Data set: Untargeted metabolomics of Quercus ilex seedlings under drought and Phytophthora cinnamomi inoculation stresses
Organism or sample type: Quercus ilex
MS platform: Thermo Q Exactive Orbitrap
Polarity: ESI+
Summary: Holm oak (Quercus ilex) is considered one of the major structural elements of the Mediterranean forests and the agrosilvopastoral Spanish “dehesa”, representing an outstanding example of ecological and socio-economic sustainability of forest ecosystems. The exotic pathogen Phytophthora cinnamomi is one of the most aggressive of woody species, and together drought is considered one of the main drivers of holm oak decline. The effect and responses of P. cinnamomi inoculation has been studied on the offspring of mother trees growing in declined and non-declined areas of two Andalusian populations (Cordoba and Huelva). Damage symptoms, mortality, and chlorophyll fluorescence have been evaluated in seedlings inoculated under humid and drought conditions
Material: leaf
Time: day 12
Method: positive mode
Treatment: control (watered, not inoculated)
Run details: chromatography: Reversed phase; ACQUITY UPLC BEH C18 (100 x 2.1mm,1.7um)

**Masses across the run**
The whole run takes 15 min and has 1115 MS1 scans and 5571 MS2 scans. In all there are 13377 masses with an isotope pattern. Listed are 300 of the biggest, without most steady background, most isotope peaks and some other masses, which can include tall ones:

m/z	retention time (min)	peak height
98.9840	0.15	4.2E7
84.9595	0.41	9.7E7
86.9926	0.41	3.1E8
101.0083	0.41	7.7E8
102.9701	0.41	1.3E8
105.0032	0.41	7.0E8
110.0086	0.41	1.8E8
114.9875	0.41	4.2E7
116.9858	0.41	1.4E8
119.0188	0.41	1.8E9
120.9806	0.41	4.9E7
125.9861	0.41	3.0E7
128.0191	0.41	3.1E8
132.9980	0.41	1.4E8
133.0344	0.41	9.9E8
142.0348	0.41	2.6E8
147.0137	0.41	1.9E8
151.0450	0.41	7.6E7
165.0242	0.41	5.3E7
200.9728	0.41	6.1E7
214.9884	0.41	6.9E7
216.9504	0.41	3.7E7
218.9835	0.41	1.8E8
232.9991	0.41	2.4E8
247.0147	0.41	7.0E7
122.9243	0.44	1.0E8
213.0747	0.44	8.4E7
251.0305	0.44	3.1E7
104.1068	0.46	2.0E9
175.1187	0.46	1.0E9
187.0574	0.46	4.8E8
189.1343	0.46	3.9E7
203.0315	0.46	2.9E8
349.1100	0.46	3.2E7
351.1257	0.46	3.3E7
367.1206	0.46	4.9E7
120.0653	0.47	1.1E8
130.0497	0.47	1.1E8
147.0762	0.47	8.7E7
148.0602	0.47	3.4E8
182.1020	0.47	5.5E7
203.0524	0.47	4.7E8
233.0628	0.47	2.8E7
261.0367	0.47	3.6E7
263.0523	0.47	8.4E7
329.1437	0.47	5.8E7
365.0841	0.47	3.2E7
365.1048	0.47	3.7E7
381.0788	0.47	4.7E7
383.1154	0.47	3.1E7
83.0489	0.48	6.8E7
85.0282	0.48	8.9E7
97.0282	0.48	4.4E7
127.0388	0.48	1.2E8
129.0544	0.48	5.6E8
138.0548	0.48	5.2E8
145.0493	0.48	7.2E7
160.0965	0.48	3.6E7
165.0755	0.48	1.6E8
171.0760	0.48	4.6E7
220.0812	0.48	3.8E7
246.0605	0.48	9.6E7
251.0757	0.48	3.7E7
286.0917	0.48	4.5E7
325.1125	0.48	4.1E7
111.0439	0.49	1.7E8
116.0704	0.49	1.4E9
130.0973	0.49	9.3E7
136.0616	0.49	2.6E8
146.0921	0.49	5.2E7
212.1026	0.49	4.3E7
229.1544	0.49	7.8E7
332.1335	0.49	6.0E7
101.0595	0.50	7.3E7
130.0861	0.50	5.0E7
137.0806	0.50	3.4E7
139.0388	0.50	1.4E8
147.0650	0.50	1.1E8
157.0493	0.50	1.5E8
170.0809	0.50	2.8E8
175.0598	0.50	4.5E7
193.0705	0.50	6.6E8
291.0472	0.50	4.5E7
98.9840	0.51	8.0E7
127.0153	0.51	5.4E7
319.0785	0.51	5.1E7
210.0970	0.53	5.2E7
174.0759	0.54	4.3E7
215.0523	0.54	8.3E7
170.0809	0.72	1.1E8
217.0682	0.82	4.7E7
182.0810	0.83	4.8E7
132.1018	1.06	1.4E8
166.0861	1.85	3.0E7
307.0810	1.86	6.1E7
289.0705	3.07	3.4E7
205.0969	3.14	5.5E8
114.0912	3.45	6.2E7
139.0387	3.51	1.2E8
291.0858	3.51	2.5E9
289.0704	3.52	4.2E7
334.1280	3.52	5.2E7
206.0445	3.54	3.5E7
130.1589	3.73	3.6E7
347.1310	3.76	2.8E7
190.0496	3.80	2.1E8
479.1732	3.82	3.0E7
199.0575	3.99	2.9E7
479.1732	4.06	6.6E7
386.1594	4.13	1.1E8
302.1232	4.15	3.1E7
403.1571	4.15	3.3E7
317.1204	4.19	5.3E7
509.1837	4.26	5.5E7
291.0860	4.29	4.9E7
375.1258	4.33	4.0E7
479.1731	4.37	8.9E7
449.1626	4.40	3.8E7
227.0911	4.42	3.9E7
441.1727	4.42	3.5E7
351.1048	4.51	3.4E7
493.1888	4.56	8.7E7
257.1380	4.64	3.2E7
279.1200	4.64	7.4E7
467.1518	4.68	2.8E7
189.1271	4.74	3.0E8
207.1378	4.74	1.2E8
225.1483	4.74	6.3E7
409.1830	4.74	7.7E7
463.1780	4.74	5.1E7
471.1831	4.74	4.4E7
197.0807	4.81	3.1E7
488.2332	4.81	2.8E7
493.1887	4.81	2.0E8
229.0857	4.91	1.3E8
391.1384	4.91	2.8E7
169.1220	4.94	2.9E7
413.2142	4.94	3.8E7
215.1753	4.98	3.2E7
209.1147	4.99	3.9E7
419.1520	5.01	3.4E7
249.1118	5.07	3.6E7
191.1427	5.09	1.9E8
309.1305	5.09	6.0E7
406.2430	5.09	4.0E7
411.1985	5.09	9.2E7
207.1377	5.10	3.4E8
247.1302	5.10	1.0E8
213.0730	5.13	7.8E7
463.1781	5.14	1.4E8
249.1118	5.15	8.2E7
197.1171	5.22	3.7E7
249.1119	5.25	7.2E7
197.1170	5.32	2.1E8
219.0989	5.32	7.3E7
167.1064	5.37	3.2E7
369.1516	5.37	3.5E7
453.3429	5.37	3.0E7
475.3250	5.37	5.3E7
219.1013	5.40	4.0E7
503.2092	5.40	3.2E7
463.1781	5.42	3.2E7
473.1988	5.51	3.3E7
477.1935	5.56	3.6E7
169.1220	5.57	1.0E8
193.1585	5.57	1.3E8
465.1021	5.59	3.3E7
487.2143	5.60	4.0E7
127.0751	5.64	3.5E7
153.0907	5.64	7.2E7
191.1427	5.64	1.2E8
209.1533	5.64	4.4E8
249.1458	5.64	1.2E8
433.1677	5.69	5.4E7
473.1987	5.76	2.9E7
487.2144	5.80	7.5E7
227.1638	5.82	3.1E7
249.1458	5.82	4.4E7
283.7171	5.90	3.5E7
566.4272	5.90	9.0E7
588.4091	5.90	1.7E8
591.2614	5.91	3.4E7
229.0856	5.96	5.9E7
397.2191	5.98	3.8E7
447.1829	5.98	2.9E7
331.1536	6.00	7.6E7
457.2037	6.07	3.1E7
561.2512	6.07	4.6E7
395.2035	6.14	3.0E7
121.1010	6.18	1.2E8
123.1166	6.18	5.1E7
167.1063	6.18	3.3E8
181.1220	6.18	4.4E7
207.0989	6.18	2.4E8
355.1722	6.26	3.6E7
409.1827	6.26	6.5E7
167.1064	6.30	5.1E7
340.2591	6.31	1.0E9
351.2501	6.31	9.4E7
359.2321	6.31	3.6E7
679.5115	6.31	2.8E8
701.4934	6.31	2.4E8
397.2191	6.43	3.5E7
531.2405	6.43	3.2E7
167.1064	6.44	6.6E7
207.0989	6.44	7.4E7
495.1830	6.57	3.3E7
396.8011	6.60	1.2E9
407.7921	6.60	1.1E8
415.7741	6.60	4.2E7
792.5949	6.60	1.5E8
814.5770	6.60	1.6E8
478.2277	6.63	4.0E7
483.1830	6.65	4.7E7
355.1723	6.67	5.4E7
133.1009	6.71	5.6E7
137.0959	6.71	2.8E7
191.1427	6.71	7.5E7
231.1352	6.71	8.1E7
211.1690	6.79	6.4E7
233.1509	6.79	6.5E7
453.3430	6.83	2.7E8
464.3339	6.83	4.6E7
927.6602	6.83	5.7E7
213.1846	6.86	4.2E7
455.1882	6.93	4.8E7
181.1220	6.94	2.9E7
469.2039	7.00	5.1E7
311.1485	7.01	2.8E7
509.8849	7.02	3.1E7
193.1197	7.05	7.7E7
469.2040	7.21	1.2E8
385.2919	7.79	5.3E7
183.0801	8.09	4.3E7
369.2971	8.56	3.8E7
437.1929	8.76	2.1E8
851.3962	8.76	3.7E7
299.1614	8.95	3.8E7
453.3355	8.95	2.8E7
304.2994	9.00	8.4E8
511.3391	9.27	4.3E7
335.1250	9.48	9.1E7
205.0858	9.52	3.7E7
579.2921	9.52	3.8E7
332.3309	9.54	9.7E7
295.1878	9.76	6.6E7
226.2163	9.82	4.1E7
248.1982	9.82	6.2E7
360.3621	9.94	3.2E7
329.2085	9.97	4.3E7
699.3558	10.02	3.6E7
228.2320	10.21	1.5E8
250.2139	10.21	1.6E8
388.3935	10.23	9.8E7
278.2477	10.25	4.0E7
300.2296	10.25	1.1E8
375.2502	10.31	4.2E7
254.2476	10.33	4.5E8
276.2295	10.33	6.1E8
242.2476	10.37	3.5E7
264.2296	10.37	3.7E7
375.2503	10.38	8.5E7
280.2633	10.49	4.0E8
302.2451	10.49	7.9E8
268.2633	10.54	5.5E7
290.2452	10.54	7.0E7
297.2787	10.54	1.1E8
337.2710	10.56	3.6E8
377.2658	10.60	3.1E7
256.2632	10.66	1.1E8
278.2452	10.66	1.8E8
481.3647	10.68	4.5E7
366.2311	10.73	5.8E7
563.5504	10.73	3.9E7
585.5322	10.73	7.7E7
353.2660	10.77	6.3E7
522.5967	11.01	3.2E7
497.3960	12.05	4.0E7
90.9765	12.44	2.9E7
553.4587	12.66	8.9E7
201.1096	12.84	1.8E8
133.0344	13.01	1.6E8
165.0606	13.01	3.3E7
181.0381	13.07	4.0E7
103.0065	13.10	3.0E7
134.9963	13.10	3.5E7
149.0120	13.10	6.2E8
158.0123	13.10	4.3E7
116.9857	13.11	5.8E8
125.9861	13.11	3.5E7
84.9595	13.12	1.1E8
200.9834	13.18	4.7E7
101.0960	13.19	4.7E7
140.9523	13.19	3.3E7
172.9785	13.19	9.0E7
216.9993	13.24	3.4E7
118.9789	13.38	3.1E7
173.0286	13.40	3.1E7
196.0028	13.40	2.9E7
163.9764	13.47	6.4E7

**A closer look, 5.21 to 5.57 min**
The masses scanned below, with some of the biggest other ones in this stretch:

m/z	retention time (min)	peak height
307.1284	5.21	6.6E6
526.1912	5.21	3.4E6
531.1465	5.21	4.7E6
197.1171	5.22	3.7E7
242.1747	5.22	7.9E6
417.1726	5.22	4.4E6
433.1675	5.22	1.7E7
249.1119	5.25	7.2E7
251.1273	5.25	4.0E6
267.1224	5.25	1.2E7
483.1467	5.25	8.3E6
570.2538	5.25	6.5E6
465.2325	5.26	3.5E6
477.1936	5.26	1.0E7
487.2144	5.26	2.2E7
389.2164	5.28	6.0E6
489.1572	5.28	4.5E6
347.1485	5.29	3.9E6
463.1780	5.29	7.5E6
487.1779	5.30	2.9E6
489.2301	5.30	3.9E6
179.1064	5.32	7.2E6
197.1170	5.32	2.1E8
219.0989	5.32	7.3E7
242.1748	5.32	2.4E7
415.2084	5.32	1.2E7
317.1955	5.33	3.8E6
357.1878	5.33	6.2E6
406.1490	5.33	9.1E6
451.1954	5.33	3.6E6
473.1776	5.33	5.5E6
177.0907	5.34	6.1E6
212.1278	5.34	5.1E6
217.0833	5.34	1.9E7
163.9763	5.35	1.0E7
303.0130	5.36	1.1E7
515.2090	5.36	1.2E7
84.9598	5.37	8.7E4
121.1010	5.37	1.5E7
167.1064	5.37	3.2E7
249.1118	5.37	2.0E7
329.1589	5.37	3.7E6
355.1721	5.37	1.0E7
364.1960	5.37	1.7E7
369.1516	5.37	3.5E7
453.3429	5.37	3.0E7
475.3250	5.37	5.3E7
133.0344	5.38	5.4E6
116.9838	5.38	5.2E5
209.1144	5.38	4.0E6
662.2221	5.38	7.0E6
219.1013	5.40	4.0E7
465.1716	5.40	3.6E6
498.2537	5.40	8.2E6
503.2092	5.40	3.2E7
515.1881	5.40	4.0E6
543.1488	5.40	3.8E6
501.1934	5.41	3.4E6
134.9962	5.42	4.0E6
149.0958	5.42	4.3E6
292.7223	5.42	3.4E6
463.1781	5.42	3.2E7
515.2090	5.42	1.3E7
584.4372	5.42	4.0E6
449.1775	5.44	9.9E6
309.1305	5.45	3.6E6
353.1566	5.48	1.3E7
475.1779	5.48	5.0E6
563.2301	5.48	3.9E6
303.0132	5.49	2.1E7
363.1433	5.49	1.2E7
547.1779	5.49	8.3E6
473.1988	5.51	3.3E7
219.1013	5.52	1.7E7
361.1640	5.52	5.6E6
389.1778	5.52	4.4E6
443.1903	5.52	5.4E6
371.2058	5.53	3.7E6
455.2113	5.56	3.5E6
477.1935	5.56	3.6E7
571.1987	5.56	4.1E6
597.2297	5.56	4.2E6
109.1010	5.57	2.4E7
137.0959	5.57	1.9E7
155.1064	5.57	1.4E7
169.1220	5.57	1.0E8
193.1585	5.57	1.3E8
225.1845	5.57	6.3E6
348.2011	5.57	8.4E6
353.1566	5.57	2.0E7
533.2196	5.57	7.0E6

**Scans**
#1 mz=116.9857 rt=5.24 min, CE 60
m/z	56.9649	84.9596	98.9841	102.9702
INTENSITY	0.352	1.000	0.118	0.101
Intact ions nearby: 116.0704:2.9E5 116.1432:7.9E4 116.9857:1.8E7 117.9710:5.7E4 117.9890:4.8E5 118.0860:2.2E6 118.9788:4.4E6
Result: Likely inorganic or metal-containing ion.

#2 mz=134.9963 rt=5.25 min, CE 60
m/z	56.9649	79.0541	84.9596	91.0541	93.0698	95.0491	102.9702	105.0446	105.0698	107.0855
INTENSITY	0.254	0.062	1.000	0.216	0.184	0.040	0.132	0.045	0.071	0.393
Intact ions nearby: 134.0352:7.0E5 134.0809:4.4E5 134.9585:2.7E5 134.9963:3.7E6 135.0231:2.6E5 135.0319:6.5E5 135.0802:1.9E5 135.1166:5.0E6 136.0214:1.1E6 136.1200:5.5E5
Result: Likely inorganic or metal-containing ion. The spectrum may be mixed.

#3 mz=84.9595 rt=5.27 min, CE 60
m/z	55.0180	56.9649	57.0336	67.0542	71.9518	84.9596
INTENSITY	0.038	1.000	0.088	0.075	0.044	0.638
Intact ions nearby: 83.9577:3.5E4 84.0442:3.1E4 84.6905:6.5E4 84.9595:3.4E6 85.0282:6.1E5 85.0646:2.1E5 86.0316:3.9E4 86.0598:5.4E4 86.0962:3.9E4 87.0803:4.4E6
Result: Likely inorganic or metal-containing ion.

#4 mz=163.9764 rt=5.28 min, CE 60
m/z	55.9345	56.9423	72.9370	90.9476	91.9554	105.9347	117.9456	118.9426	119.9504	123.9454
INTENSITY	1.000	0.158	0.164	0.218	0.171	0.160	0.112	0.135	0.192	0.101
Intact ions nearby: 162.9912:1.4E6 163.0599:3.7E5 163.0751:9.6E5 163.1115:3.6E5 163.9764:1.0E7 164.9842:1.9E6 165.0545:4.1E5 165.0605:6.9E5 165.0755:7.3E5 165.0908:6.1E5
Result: Likely inorganic or metal-containing ion.

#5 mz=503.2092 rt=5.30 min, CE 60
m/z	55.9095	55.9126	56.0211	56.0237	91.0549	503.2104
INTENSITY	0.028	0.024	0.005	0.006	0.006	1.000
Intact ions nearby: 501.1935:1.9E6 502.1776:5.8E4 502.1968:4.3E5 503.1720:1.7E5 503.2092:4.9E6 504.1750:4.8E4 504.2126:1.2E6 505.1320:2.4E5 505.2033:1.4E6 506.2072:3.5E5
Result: The ion is C21H36NaO12+. This scan alone may not settle the call.

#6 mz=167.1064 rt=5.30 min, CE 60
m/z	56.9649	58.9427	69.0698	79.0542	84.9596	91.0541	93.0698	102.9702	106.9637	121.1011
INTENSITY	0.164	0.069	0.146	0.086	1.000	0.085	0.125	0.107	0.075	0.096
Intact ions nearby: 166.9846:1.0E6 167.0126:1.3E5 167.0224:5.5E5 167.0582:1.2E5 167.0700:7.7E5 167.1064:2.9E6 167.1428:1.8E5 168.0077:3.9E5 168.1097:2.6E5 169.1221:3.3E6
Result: Ion C10H15O2+, likely [M+H]+ of C10H14O2; structure open. Some main peaks are unassigned, so the spectrum may be mixed.

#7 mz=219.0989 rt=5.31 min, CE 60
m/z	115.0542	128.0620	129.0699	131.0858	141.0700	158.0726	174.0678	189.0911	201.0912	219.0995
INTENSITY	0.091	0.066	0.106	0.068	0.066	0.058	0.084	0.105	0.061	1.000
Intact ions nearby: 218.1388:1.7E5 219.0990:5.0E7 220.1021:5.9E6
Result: Likely Loliolide, CC1(C)CC(O)CC2(C)OC(=O)C=C12 (C11H16O3, [M+Na]+). This ion alone may not settle the call.
Fragment ions:
- m/z 219.0995 C11H16NaO3+ precursor
- m/z 141.0700 C11H9+
- m/z 131.0858 C10H11+
- m/z 129.0699 C10H9+
- m/z 128.0620 C10H8+•
- m/z 115.0542 C9H7+

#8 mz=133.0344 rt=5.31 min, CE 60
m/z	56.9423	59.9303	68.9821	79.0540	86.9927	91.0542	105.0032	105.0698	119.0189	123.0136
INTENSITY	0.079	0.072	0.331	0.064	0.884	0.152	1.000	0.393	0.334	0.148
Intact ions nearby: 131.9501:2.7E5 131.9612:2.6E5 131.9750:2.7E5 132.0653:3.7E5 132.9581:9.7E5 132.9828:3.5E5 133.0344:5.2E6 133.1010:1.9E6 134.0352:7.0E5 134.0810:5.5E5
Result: Reads as magnesium adduct ion (MgC3H9O4+).

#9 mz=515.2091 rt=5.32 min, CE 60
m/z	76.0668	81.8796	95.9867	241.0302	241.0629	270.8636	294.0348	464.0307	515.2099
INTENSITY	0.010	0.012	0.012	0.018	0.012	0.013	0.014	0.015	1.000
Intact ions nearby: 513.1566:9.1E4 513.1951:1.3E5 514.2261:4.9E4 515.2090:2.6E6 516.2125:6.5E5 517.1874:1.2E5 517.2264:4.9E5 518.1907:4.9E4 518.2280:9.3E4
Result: Best ion formula, uncertain: C22H36NaO12+. This scan alone may not settle the call.

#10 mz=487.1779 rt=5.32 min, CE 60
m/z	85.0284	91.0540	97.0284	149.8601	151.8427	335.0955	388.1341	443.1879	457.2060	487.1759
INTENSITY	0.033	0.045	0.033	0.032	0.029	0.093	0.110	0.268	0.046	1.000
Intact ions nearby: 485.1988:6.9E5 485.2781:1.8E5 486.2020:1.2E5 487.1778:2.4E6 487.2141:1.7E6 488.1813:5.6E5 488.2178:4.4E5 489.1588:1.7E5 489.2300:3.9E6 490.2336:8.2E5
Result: Neutral losses: CO2 to 443.1879. Candidate ion formulas, none certain: C20H32NaO12+ 0.84. The first would be C20H32O12 as [M+Na]+. If C20H32NaO12+: fragment formulas: 443.1879 C19H32NaO10+, 335.0955 C11H20NaO10+, 97.0284 C5H5O2+, 91.0540 C7H7+, 85.0284 C4H5O2+.

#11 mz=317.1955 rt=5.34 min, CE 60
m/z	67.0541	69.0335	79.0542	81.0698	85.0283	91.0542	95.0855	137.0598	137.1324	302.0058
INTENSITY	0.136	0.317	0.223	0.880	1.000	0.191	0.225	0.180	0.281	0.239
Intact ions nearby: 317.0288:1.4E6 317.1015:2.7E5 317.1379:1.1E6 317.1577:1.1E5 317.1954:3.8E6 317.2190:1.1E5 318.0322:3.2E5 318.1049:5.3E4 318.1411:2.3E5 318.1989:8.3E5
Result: Ion C16H29O6+, likely [M+H]+ of C16H28O6; structure open.
Fragment ions:
- m/z 137.1324 C10H17+
- m/z 137.0598 C8H9O2+
- m/z 95.0855 C7H11+
- m/z 91.0542 C7H7+
- m/z 85.0283 C4H5O2+
- m/z 81.0698 C6H9+
- m/z 79.0542 C6H7+
- m/z 69.0335 C4H5O+
- m/z 67.0541 C5H7+

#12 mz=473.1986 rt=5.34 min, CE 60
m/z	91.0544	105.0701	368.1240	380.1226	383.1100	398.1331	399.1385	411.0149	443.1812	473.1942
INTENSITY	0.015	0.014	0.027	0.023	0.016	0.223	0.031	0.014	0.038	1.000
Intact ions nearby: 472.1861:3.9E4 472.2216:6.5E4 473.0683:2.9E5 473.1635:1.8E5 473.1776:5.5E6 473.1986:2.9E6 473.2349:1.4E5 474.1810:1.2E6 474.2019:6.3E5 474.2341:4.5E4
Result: Small ions: 105.0701 C8H9+, 91.0544 C7H7+. The spectrum may be mixed.

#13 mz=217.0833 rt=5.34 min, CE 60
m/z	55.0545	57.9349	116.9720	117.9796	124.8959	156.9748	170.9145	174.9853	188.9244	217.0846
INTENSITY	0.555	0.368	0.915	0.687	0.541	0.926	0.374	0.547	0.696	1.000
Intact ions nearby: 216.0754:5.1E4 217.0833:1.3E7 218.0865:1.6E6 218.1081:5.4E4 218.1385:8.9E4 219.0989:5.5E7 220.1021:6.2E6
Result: The ion is C11H14NaO3+. This ion alone may not settle the call. Some main peaks are unassigned, so the spectrum may be mixed.

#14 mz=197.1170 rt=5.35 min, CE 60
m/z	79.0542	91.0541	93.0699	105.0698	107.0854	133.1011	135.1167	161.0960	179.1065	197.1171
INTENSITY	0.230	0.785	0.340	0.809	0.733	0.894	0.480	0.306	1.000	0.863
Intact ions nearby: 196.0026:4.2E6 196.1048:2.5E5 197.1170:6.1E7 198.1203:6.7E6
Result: Comes out with scan 7, and the two masses fit one molecule, C11H16O3, as [M+Na]+ there and [M+H]+ here. C11H16O3, seen as [M+H]+. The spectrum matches Loliolide, CC1(C)CC(O)CC2(C)OC(=O)C=C12 (MSI level 2).
Fragment ions:
- m/z 197.1171 C11H17O3+ precursor
- m/z 179.1065 C11H15O2+ (loss of H2O)
- m/z 161.0960 C11H13O+ (loss of 2 H2O)
- m/z 135.1167 C10H15+ (loss of CH2O3)
- m/z 133.1011 C10H13+ (loss of CH2O2 + H2O)
- m/z 107.0854 C8H11+ (loss of C3H6O3)
- m/z 105.0698 C8H9+ (loss of C3H8O3)
- m/z 93.0699 C7H9+
- m/z 91.0541 C7H7+
- m/z 79.0542 C6H7+

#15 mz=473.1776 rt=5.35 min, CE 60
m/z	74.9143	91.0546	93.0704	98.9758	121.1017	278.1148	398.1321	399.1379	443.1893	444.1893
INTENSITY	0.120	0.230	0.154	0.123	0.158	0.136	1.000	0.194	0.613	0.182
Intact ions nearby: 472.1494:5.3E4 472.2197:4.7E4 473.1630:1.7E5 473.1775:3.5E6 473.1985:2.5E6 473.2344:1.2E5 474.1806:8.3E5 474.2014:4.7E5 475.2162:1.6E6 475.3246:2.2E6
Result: Small ions: 91.0546 C7H7+. Possible markers: 91.0546 (benzyl or tropylium).

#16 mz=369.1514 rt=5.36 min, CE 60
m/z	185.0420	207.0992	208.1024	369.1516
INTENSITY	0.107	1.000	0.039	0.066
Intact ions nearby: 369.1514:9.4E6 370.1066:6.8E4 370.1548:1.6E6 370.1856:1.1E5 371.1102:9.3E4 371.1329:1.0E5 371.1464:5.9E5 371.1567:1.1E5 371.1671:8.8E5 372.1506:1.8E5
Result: Ion C16H26NaO8+, likely [M+Na]+ of C16H26O8; structure open.
Fragment ions:
- m/z 369.1516 C16H26NaO8+ precursor
- m/z 207.0992 C10H16NaO3+
- m/z 185.0420 C6H10NaO5+

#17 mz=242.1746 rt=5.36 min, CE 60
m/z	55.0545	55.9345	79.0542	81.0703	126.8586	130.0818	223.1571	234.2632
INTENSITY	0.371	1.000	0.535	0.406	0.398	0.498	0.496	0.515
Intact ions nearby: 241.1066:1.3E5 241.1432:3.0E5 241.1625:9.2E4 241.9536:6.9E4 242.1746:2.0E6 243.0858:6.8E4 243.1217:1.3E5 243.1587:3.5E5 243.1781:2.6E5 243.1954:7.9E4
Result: Best ion formula, uncertain: C13H24NO3+. This scan alone may not settle the call. Some main peaks are unassigned, so the spectrum may be mixed.

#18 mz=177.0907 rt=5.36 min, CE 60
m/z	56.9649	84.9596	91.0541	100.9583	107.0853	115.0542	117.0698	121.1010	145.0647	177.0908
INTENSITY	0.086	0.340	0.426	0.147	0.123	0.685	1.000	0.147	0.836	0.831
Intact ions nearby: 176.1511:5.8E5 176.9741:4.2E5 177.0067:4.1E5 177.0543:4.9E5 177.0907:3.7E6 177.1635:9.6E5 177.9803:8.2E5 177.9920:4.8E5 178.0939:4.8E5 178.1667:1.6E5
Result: The ion is C11H13O2+.
Candidates for C11H12O2 [M+H]+, with the chance of each:
- Cinnamyl acetate, CC(=O)OCC=Cc1ccccc1, p=0.25
- something else, p=0.75
Fragment ions:
- m/z 177.0908 C11H13O2+ precursor
- m/z 145.0647 C10H9O+ (loss of CH4O)
- m/z 121.1010 C9H13+ (loss of C2O2)
- m/z 117.0698 C9H9+ (loss of C2H4O2)
- m/z 115.0542 C9H7+ (loss of C2H6O2)
- m/z 107.0853 C8H11+ (loss of C3H2O2)
- m/z 91.0541 C7H7+ (loss of C4H6O2)

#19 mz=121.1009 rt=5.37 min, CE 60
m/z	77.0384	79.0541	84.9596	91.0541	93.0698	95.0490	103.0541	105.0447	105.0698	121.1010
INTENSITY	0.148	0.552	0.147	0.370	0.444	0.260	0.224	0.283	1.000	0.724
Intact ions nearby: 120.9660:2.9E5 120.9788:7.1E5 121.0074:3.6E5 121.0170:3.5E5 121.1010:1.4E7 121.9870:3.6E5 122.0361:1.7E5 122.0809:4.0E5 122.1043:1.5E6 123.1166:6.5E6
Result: The ion is C9H13+.
Candidates for C9H14O [M+H-H2O]+, with the chance of each:
- 2,4,6-trimethylcyclohexa-2,4-dien-1-ol, CC1=CC(C)C(O)C(C)=C1, p=0.03
- 4,6,6-trimethylcyclohexa-2,4-dien-1-ol, CC1=CC(C)(C)C(O)C=C1, p=0.03
- 1,4,6-trimethylcyclohexa-2,4-dien-1-ol, CC1=CC(C)C(C)(O)C=C1, p=0.03
- 1,2,3,4-tetramethylcyclopenta-2,4-dien-1-ol, CC1=CC(C)(O)C(C)=C1C, p=0.03
- something else, p=0.88
Fragment ions:
- m/z 121.1010 C9H13+ precursor
- m/z 105.0698 C8H9+ (loss of CH4)
- m/z 93.0698 C7H9+ (loss of C2H4)
- m/z 91.0541 C7H7+ (loss of C2H6)
- m/z 79.0541 C6H7+ (loss of C3H6)
- m/z 77.0384 C6H5+ (loss of C3H8)

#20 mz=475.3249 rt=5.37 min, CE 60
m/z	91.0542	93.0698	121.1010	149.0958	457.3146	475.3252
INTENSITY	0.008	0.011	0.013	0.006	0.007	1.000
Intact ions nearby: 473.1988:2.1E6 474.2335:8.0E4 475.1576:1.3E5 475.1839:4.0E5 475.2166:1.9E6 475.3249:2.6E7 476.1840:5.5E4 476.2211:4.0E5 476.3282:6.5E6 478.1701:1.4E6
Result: Likely O=C1CCCCCNC(=O)CCCCCNC(=O)CCCCCNC(=O)CCCCCN1 (C24H44N4O4, [M+Na]+). This ion alone may not settle the call.
Fragment ions:
- m/z 475.3252 C24H44N4NaO4+ precursor
- m/z 457.3146 C24H42N4NaO3+ (loss of H2O)
- m/z 149.0958 C10H13O+
- m/z 121.1010 C9H13+
- m/z 93.0698 C7H9+
- m/z 91.0542 C7H7+

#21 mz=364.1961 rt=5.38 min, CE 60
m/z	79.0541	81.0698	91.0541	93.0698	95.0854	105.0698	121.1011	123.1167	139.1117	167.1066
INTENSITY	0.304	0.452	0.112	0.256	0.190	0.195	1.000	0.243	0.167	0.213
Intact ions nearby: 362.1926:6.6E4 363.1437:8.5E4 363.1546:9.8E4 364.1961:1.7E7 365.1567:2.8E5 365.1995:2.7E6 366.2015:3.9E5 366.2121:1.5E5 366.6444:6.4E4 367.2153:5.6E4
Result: Elutes with scan 16, and together they fit one molecule, C16H26O8, as [M+Na]+ there and [M+NH4]+ here. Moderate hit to [(2S,3R,4S,5S,6R)-3,4,5-trihydroxy-6-(hydroxymethyl)oxan-2-yl] (2E,6E)-8-hydroxy-2,6-dimethylocta-2,6-dienoate, CC(=CCO)CCC=C(C)C(=O)OC1OC(CO)C(O)C(O)C1O; C16H26O8 as [M+NH4]+. The formula is firmer than the structure.
Fragment ions:
- m/z 167.1066 C10H15O2+
- m/z 139.1117 C9H15O+
- m/z 123.1167 C9H15+
- m/z 121.1011 C9H13+
- m/z 105.0698 C8H9+
- m/z 95.0854 C7H11+
- m/z 93.0698 C7H9+
- m/z 91.0541 C7H7+
- m/z 81.0698 C6H9+
- m/z 79.0541 C6H7+

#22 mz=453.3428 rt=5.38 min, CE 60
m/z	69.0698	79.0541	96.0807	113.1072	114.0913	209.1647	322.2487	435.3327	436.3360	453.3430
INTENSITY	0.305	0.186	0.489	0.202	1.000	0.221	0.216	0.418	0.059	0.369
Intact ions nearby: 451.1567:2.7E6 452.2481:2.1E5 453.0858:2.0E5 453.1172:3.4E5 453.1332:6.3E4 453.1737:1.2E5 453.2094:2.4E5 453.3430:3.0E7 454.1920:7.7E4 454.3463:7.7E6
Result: Comes out with scan 20, and the two masses fit one molecule, C24H44N4O4, as [M+Na]+ there and [M+H]+ here. So this ion is probably C24H45N4O4+.
Fragment ions:
- m/z 453.3430 C24H45N4O4+ precursor
- m/z 435.3327 C24H43N4O3+ (loss of H2O)
- m/z 322.2487 C18H32N3O2+
- m/z 209.1647 C12H21N2O+
- m/z 114.0913 C6H12NO+
- m/z 113.1072 C6H13N2+
- m/z 96.0807 C6H10N+
- m/z 79.0541 C6H7+
- m/z 69.0698 C5H9+

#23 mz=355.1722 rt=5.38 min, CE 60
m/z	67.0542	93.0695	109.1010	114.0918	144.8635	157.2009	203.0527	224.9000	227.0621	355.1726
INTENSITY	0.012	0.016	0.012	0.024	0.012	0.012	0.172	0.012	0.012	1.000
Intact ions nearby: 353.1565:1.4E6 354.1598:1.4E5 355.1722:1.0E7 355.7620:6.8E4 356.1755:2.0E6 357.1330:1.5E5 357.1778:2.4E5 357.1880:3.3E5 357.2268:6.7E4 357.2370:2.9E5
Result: Small ions: 109.1010 C8H13+, 93.0695 C7H9+, 67.0542 C5H7+.

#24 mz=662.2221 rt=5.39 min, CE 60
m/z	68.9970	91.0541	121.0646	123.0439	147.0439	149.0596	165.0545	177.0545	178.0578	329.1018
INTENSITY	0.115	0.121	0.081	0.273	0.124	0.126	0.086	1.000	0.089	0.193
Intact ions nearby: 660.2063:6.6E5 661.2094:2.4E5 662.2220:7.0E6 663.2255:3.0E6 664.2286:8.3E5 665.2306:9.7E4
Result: Best ion formula, uncertain: C35H36NO12+.
Fragment ions:
- m/z 329.1018 C18H17O6+
- m/z 177.0545 C10H9O3+
- m/z 165.0545 C9H9O3+
- m/z 149.0596 C9H9O2+
- m/z 147.0439 C9H7O2+
- m/z 123.0439 C7H7O2+
- m/z 121.0646 C8H9O+
- m/z 91.0541 C7H7+
- m/z 68.9970 C3HO2+

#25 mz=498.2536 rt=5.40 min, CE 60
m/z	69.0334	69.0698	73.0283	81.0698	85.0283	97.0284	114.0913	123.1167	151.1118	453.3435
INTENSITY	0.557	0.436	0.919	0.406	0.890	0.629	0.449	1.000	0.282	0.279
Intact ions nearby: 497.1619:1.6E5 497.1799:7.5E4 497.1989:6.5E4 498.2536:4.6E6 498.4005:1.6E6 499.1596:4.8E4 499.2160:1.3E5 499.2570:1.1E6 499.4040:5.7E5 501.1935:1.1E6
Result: The ion is C21H40NO12+.
Fragment ions:
- m/z 151.1118 C10H15O+
- m/z 123.1167 C9H15+
- m/z 97.0284 C5H5O2+
- m/z 85.0283 C4H5O2+
- m/z 81.0698 C6H9+
- m/z 73.0283 C3H5O2+
- m/z 69.0698 C5H9+
- m/z 69.0334 C4H5O+

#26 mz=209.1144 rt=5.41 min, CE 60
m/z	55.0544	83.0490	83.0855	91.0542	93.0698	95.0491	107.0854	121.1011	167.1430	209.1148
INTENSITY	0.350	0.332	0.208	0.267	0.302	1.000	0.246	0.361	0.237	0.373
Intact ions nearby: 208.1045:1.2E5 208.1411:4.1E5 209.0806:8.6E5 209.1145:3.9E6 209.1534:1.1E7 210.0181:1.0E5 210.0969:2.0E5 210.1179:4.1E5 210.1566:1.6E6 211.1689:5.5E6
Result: Ion C10H18NaO3+, likely [M+Na]+ of C10H18O3; structure open. The spectrum may be mixed.
Fragment ions:
- m/z 209.1148 C10H18NaO3+ precursor
- m/z 121.1011 C9H13+
- m/z 107.0854 C8H11+
- m/z 95.0491 C6H7O+
- m/z 93.0698 C7H9+
- m/z 91.0542 C7H7+
- m/z 83.0855 C6H11+
- m/z 83.0490 C5H7O+
- m/z 55.0544 C4H7+

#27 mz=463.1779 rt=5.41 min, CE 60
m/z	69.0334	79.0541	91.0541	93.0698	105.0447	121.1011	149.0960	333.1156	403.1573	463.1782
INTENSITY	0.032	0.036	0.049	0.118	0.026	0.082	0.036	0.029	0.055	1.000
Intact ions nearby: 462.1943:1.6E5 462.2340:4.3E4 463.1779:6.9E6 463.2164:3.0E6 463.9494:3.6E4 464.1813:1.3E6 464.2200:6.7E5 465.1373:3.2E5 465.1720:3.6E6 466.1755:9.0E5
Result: Neutral losses: C2H4O2 to 403.1573. Small ions: 149.0960 C10H13O+, 121.1011 C9H13+, 105.0447 C6H5N2+, 93.0698 C7H9+, 91.0541 C7H7+, 79.0541 C6H7+, 69.0334 C4H5O+. Possible markers: 91.0541 (benzyl or tropylium). Candidate ion formulas, none certain: C16H27N6O10+ 0.42; C18H32NaO12+ 0.24; C24H31O7S+ 0.24.

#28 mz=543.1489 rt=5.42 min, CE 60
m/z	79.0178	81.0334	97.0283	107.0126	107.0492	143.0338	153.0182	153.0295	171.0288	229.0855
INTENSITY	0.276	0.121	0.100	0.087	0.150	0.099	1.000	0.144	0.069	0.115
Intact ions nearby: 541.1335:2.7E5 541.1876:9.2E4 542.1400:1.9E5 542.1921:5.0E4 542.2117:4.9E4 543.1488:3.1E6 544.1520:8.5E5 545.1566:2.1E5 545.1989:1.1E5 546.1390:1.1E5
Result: Ion C27H27O12+, likely [M+H]+ of C27H26O12; structure open.
Candidates for C27H26O12 [M+H]+, with the chance of each:
- O=C(OCC1OC(Oc2cc(O)cc(C=Cc3ccc(O)cc3)c2)C(O)C(O)C1O)c1cc(O)c(O)c(O)c1, p=0.44
- Resveratrol 4'-(6-galloylglucoside), O=C(OCC1OC(Oc2ccc(C=Cc3cc(O)cc(O)c3)cc2)C(O)C(O)C1O)c1cc(O)c(O)c(O)c1, p=0.18
- something else, p=0.38
Fragment ions:
- m/z 229.0855 C14H13O3+
- m/z 171.0288 C7H7O5+
- m/z 153.0182 C7H5O4+
- m/z 143.0338 C6H7O4+
- m/z 107.0492 C7H7O+
- m/z 97.0283 C5H5O2+
- m/z 81.0334 C5H5O+
- m/z 79.0178 C5H3O+

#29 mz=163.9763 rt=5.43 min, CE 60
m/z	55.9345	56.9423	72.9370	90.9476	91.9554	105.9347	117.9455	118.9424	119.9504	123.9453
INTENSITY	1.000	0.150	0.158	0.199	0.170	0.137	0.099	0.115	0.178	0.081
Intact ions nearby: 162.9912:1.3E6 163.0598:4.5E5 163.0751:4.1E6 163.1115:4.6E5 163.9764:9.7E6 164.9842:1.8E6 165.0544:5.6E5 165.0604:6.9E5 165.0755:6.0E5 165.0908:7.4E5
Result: Likely inorganic or metal-containing ion.

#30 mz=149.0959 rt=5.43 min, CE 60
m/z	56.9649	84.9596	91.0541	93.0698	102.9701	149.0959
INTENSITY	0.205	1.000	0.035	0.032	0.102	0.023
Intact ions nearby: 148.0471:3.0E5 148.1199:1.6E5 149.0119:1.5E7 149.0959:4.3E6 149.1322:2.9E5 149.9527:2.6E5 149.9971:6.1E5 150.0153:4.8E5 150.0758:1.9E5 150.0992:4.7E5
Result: Best ion formula, uncertain: C10H13O+. Some main peaks are unassigned, so the spectrum may be mixed. The spectrum may be mixed.

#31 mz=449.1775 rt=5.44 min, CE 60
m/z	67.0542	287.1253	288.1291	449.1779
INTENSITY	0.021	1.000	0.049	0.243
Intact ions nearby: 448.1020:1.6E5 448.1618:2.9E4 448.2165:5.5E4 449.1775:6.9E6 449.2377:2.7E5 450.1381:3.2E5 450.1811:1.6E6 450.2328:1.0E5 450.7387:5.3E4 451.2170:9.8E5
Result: Ion C21H30NaO9+, likely [M+Na]+ of C21H30O9; structure open.
Fragment ions:
- m/z 449.1779 C21H30NaO9+ precursor
- m/z 287.1253 C15H20NaO4+

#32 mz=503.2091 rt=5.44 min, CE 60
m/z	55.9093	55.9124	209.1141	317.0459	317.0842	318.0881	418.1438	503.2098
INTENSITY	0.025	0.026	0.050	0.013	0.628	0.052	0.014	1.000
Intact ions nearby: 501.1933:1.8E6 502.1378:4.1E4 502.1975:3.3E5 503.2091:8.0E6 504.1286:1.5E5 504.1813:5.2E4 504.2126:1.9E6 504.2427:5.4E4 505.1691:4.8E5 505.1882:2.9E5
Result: Ion C21H36NaO12+, likely [M+Na]+ of C21H36O12; structure open.
Fragment ions:
- m/z 503.2098 C21H36NaO12+ precursor
- m/z 317.0842 C11H18NaO9+
- m/z 209.1141 C10H18NaO3+

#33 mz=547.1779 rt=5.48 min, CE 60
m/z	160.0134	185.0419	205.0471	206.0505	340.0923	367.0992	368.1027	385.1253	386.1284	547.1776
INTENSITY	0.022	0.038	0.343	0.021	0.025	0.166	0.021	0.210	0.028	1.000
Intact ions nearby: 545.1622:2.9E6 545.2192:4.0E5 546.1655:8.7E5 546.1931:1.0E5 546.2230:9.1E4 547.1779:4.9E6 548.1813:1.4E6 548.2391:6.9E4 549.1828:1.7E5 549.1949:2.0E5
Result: Ion C25H32NaO12+, likely [M+Na]+ of C25H32O12; structure open.
Fragment ions:
- m/z 547.1776 C25H32NaO12+ precursor
- m/z 385.1253 C19H22NaO7+
- m/z 367.0992 C15H20NaO9+
- m/z 205.0471 C9H10NaO4+
- m/z 185.0419 C6H10NaO5+

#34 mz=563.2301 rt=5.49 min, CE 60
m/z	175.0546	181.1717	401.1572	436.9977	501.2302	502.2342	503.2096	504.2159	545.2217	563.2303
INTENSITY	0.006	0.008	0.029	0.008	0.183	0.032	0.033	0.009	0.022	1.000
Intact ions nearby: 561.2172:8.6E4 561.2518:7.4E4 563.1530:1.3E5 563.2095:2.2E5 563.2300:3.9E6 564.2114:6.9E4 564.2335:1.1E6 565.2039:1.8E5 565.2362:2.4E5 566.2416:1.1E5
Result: Formula C28H28F2N8O3 ([M+H]+), rings plus double bonds: 18. No structure assigned.
Fragment ions:
- m/z 563.2303 C28H29F2N8O3+ precursor
- m/z 545.2217 C28H27F2N8O2+ (loss of H2O)
- m/z 503.2096 C26H25F2N8O+ (loss of C2H4O2)
- m/z 501.2302 C27H27F2N8+ (loss of CH2O3)
- m/z 401.1572 C24H19F2N4+

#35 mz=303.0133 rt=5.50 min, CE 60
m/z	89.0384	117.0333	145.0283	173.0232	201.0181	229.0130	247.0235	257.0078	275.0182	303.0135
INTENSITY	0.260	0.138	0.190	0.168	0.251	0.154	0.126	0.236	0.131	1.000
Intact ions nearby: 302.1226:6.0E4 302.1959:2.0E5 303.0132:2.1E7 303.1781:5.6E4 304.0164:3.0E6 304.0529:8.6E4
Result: [M+H]+, C14H6O8, O=c1oc2c(O)c(O)cc3c(=O)oc4c(O)c(O)cc1c4c23, Ellagic acid [level 2].
Fragment ions:
- m/z 303.0135 C14H7O8+ precursor
- m/z 275.0182 C13H7O7+ (loss of CO)
- m/z 247.0235 C12H7O6+ (loss of C2O2)

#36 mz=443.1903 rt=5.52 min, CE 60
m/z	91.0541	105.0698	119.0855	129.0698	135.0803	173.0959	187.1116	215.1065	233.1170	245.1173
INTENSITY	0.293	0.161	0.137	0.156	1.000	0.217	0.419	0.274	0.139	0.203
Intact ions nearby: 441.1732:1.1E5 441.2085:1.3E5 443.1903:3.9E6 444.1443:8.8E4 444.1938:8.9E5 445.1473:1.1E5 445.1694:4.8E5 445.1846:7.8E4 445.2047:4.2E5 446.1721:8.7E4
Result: Ion C21H31O10+, likely [M+H]+ of C21H30O10; structure open.
Candidates for C21H30O10 [M+H]+, with the chance of each:
- CC(C=CC1(O)C(C)=CC(=O)CC1(C)COC1OC(CO)C(O)C(O)C1O)=CC(=O)O, p=0.09
- CC(C=CC1(O)C(COC2OC(CO)C(O)C(O)C2O)=CC(=O)CC1(C)C)=CC(=O)O, p=0.08
- something else, p=0.83
Fragment ions:
- m/z 245.1173 C15H17O3+
- m/z 233.1170 C14H17O3+
- m/z 215.1065 C14H15O2+
- m/z 187.1116 C13H15O+
- m/z 173.0959 C12H13O+
- m/z 135.0803 C9H11O+
- m/z 129.0698 C10H9+
- m/z 119.0855 C9H11+
- m/z 105.0698 C8H9+
- m/z 91.0541 C7H7+

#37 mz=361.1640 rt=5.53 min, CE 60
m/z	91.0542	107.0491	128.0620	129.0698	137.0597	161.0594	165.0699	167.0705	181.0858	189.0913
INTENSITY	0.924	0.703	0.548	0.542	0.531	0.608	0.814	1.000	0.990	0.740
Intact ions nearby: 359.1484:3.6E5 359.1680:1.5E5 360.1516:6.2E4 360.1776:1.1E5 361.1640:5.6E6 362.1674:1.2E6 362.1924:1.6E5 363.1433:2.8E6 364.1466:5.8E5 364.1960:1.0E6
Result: The ion is C20H25O6+.
Fragment ions:
- m/z 189.0913 C12H13O2+
- m/z 181.0858 C10H13O3+
- m/z 167.0705 C9H11O3+
- m/z 165.0699 C13H9+
- m/z 161.0594 C10H9O2+
- m/z 137.0597 C8H9O2+
- m/z 129.0698 C10H9+
- m/z 128.0620 C10H8+•
- m/z 107.0491 C7H7O+
- m/z 91.0542 C7H7+

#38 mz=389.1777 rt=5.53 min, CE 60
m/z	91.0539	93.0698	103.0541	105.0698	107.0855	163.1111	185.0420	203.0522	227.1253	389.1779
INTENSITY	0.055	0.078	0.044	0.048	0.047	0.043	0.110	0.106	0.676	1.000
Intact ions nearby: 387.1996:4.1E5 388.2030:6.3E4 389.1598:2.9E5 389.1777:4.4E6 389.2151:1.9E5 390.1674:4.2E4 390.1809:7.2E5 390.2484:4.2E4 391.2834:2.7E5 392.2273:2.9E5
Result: Ion C16H30NaO9+, likely [M+Na]+ of C16H30O9; structure open.
Fragment ions:
- m/z 389.1779 C16H30NaO9+ precursor
- m/z 227.1253 C10H20NaO4+
- m/z 203.0522 C6H12NaO6+
- m/z 185.0420 C6H10NaO5+
- m/z 163.1111 C11H15O+
- m/z 107.0855 C8H11+
- m/z 105.0698 C8H9+
- m/z 103.0541 C8H7+
- m/z 93.0698 C7H9+
- m/z 91.0539 C7H7+

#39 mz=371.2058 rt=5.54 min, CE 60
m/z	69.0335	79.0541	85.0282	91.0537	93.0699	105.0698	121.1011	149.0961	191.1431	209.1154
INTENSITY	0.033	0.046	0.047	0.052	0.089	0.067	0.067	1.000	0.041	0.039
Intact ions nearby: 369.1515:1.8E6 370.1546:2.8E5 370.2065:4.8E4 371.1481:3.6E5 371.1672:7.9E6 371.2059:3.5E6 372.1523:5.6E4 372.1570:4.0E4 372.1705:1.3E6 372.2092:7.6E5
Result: The ion is C19H31O7+.
Fragment ions:
- m/z 191.1431 C13H19O+
- m/z 149.0961 C10H13O+
- m/z 121.1011 C9H13+
- m/z 105.0698 C8H9+
- m/z 93.0699 C7H9+
- m/z 91.0537 C7H7+
- m/z 85.0282 C4H5O2+
- m/z 79.0541 C6H7+

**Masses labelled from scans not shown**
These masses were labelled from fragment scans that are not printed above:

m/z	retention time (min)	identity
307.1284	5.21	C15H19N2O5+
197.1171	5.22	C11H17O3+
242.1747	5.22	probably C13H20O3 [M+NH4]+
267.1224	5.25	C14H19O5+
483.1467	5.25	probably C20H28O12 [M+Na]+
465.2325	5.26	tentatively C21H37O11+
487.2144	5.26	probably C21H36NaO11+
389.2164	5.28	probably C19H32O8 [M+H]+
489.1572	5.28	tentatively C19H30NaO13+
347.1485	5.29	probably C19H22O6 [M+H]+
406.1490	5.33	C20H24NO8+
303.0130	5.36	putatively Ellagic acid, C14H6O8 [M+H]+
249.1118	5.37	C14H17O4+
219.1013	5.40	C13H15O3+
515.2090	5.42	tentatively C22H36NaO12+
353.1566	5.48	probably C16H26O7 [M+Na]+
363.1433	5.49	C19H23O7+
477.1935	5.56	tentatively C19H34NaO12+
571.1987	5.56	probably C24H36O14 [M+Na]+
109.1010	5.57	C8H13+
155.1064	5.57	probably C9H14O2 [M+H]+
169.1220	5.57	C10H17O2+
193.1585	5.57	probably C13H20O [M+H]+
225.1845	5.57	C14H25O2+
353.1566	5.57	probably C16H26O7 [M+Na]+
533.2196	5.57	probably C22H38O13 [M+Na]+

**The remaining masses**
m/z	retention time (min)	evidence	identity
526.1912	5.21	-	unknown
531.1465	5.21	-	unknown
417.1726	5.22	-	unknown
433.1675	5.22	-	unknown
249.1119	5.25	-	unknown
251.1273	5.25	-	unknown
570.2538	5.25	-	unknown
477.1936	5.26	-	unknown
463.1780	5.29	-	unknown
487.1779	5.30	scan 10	unknown
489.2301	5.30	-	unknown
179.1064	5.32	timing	probably [M+H-H2O]+ of the molecule that gives 197.1170 (putatively Loliolide)
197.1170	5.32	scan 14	putatively Loliolide, C11H16O3 [M+H]+
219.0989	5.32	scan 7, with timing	probably [M+Na]+ of the molecule that gives 197.1170 (putatively Loliolide)
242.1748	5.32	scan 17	tentatively C13H24NO3+ (the spectrum may be mixed)
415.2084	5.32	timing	probably [2M+Na]+ of the molecule that gives 197.1170 (putatively Loliolide)
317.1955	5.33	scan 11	probably C16H28O6 [M+H]+
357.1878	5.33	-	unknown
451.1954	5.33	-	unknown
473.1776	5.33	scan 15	unknown
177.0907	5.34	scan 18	C11H13O2+
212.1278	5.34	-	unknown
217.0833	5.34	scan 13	probably C11H14NaO3+ (the spectrum may be mixed)
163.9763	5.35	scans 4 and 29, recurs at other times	probably an inorganic or metal-containing ion (perhaps background, or a peak's tail)
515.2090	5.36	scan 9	tentatively C22H36NaO12+
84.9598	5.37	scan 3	probably an inorganic or metal-containing ion
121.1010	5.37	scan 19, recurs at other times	C9H13+ (perhaps background, or a peak's tail)
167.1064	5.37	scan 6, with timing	C10H15O2+, probably an in-source fragment of the molecule that gives 364.1960 (C16H26O8)
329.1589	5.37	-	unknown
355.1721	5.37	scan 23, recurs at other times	unknown (perhaps background, or a peak's tail)
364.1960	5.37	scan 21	tentatively [(2S,3R,4S,5S,6R)-3,4,5-trihydroxy-6-(hydroxymethyl)oxan-2-yl] (2E,6E)-8-hydroxy-2,6-dimethylocta-2,6-dienoate or an isomer, C16H26O8 [M+NH4]+
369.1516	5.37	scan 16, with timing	probably [M+Na]+ of the molecule that gives 364.1960 (C16H26O8)
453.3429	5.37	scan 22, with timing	probably [M+H]+ of the molecule that gives 475.3250 (likely O=C1CCCCCNC(=O)CCCCCNC(=O)CCCCCNC(=O)CCCCCN1), usually a lab contaminant
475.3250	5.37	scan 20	likely O=C1CCCCCNC(=O)CCCCCNC(=O)CCCCCNC(=O)CCCCCN1, C24H44N4O4 [M+Na]+, usually a lab contaminant
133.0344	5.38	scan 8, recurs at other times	probably a magnesium adduct ion (perhaps background, or a peak's tail)
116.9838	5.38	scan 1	probably an inorganic or metal-containing ion
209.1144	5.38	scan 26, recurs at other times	probably C10H18O3 [M+Na]+ (the spectrum may be mixed) (perhaps background, or a peak's tail)
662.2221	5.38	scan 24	tentatively C35H36NO12+
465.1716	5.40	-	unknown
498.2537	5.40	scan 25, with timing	probably [M+NH4]+ of the molecule that gives 503.2092 (C21H36O12)
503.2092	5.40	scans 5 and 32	probably C21H36O12 [M+Na]+
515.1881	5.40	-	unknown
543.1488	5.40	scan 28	probably C27H26O12 [M+H]+
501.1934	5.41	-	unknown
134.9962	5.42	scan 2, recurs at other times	probably an inorganic or metal-containing ion (perhaps background, or a peak's tail)
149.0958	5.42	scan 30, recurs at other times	tentatively C10H13O+ (the spectrum may be mixed) (perhaps background, or a peak's tail)
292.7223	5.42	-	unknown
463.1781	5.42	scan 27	unknown
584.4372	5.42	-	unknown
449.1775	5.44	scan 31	probably C21H30O9 [M+Na]+
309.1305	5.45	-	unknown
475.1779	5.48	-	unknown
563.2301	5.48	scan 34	probably C28H28F2N8O3 [M+H]+
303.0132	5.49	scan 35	putatively Ellagic acid, C14H6O8 [M+H]+
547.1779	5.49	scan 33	probably C25H32O12 [M+Na]+
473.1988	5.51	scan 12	unknown
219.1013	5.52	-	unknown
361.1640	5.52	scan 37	C20H25O6+
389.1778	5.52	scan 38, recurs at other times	probably C16H30O9 [M+Na]+ (perhaps background, or a peak's tail)
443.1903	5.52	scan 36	probably C21H30O10 [M+H]+
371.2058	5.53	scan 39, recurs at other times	C19H31O7+ (perhaps background, or a peak's tail)
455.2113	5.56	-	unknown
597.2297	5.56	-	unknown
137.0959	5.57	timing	probably [M+H-H2O]+ of the molecule that gives 155.1064 (C9H14O2)
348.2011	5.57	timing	probably [M+NH4]+ of the molecule that gives 353.1566 (C16H26O7)

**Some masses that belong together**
- At 5.32 min, 4 masses probably come from one molecule, putatively Loliolide (C11H16O3): 197.1170 [M+H]+, 219.0989 [M+Na]+, 179.1064 [M+H-H2O]+ and 415.2084 [2M+Na]+.
- At 5.37 min, 2 masses probably come from one molecule, likely O=C1CCCCCNC(=O)CCCCCNC(=O)CCCCCNC(=O)CCCCCN1 (C24H44N4O4), usually a lab contaminant: 475.3250 [M+Na]+ and 453.3429 [M+H]+.
- At 5.37 min, 3 masses probably come from one molecule, tentatively [(2S,3R,4S,5S,6R)-3,4,5-trihydroxy-6-(hydroxymethyl)oxan-2-yl] (2E,6E)-8-hydroxy-2,6-dimethylocta-2,6-dienoate or an isomer (C16H26O8): 364.1960 [M+NH4]+, 369.1516 [M+Na]+ and 167.1064 fragment.
- At 5.40 min, 2 masses probably come from one molecule, C21H36O12: 503.2092 [M+Na]+ and 498.2537 [M+NH4]+.
- At 5.57 min, 2 masses probably come from one molecule, C16H26O7: 353.1566 [M+Na]+ and 348.2011 [M+NH4]+.
- At 5.57 min, 2 masses probably come from one molecule, C9H14O2: 155.1064 [M+H]+ and 137.0959 [M+H-H2O]+.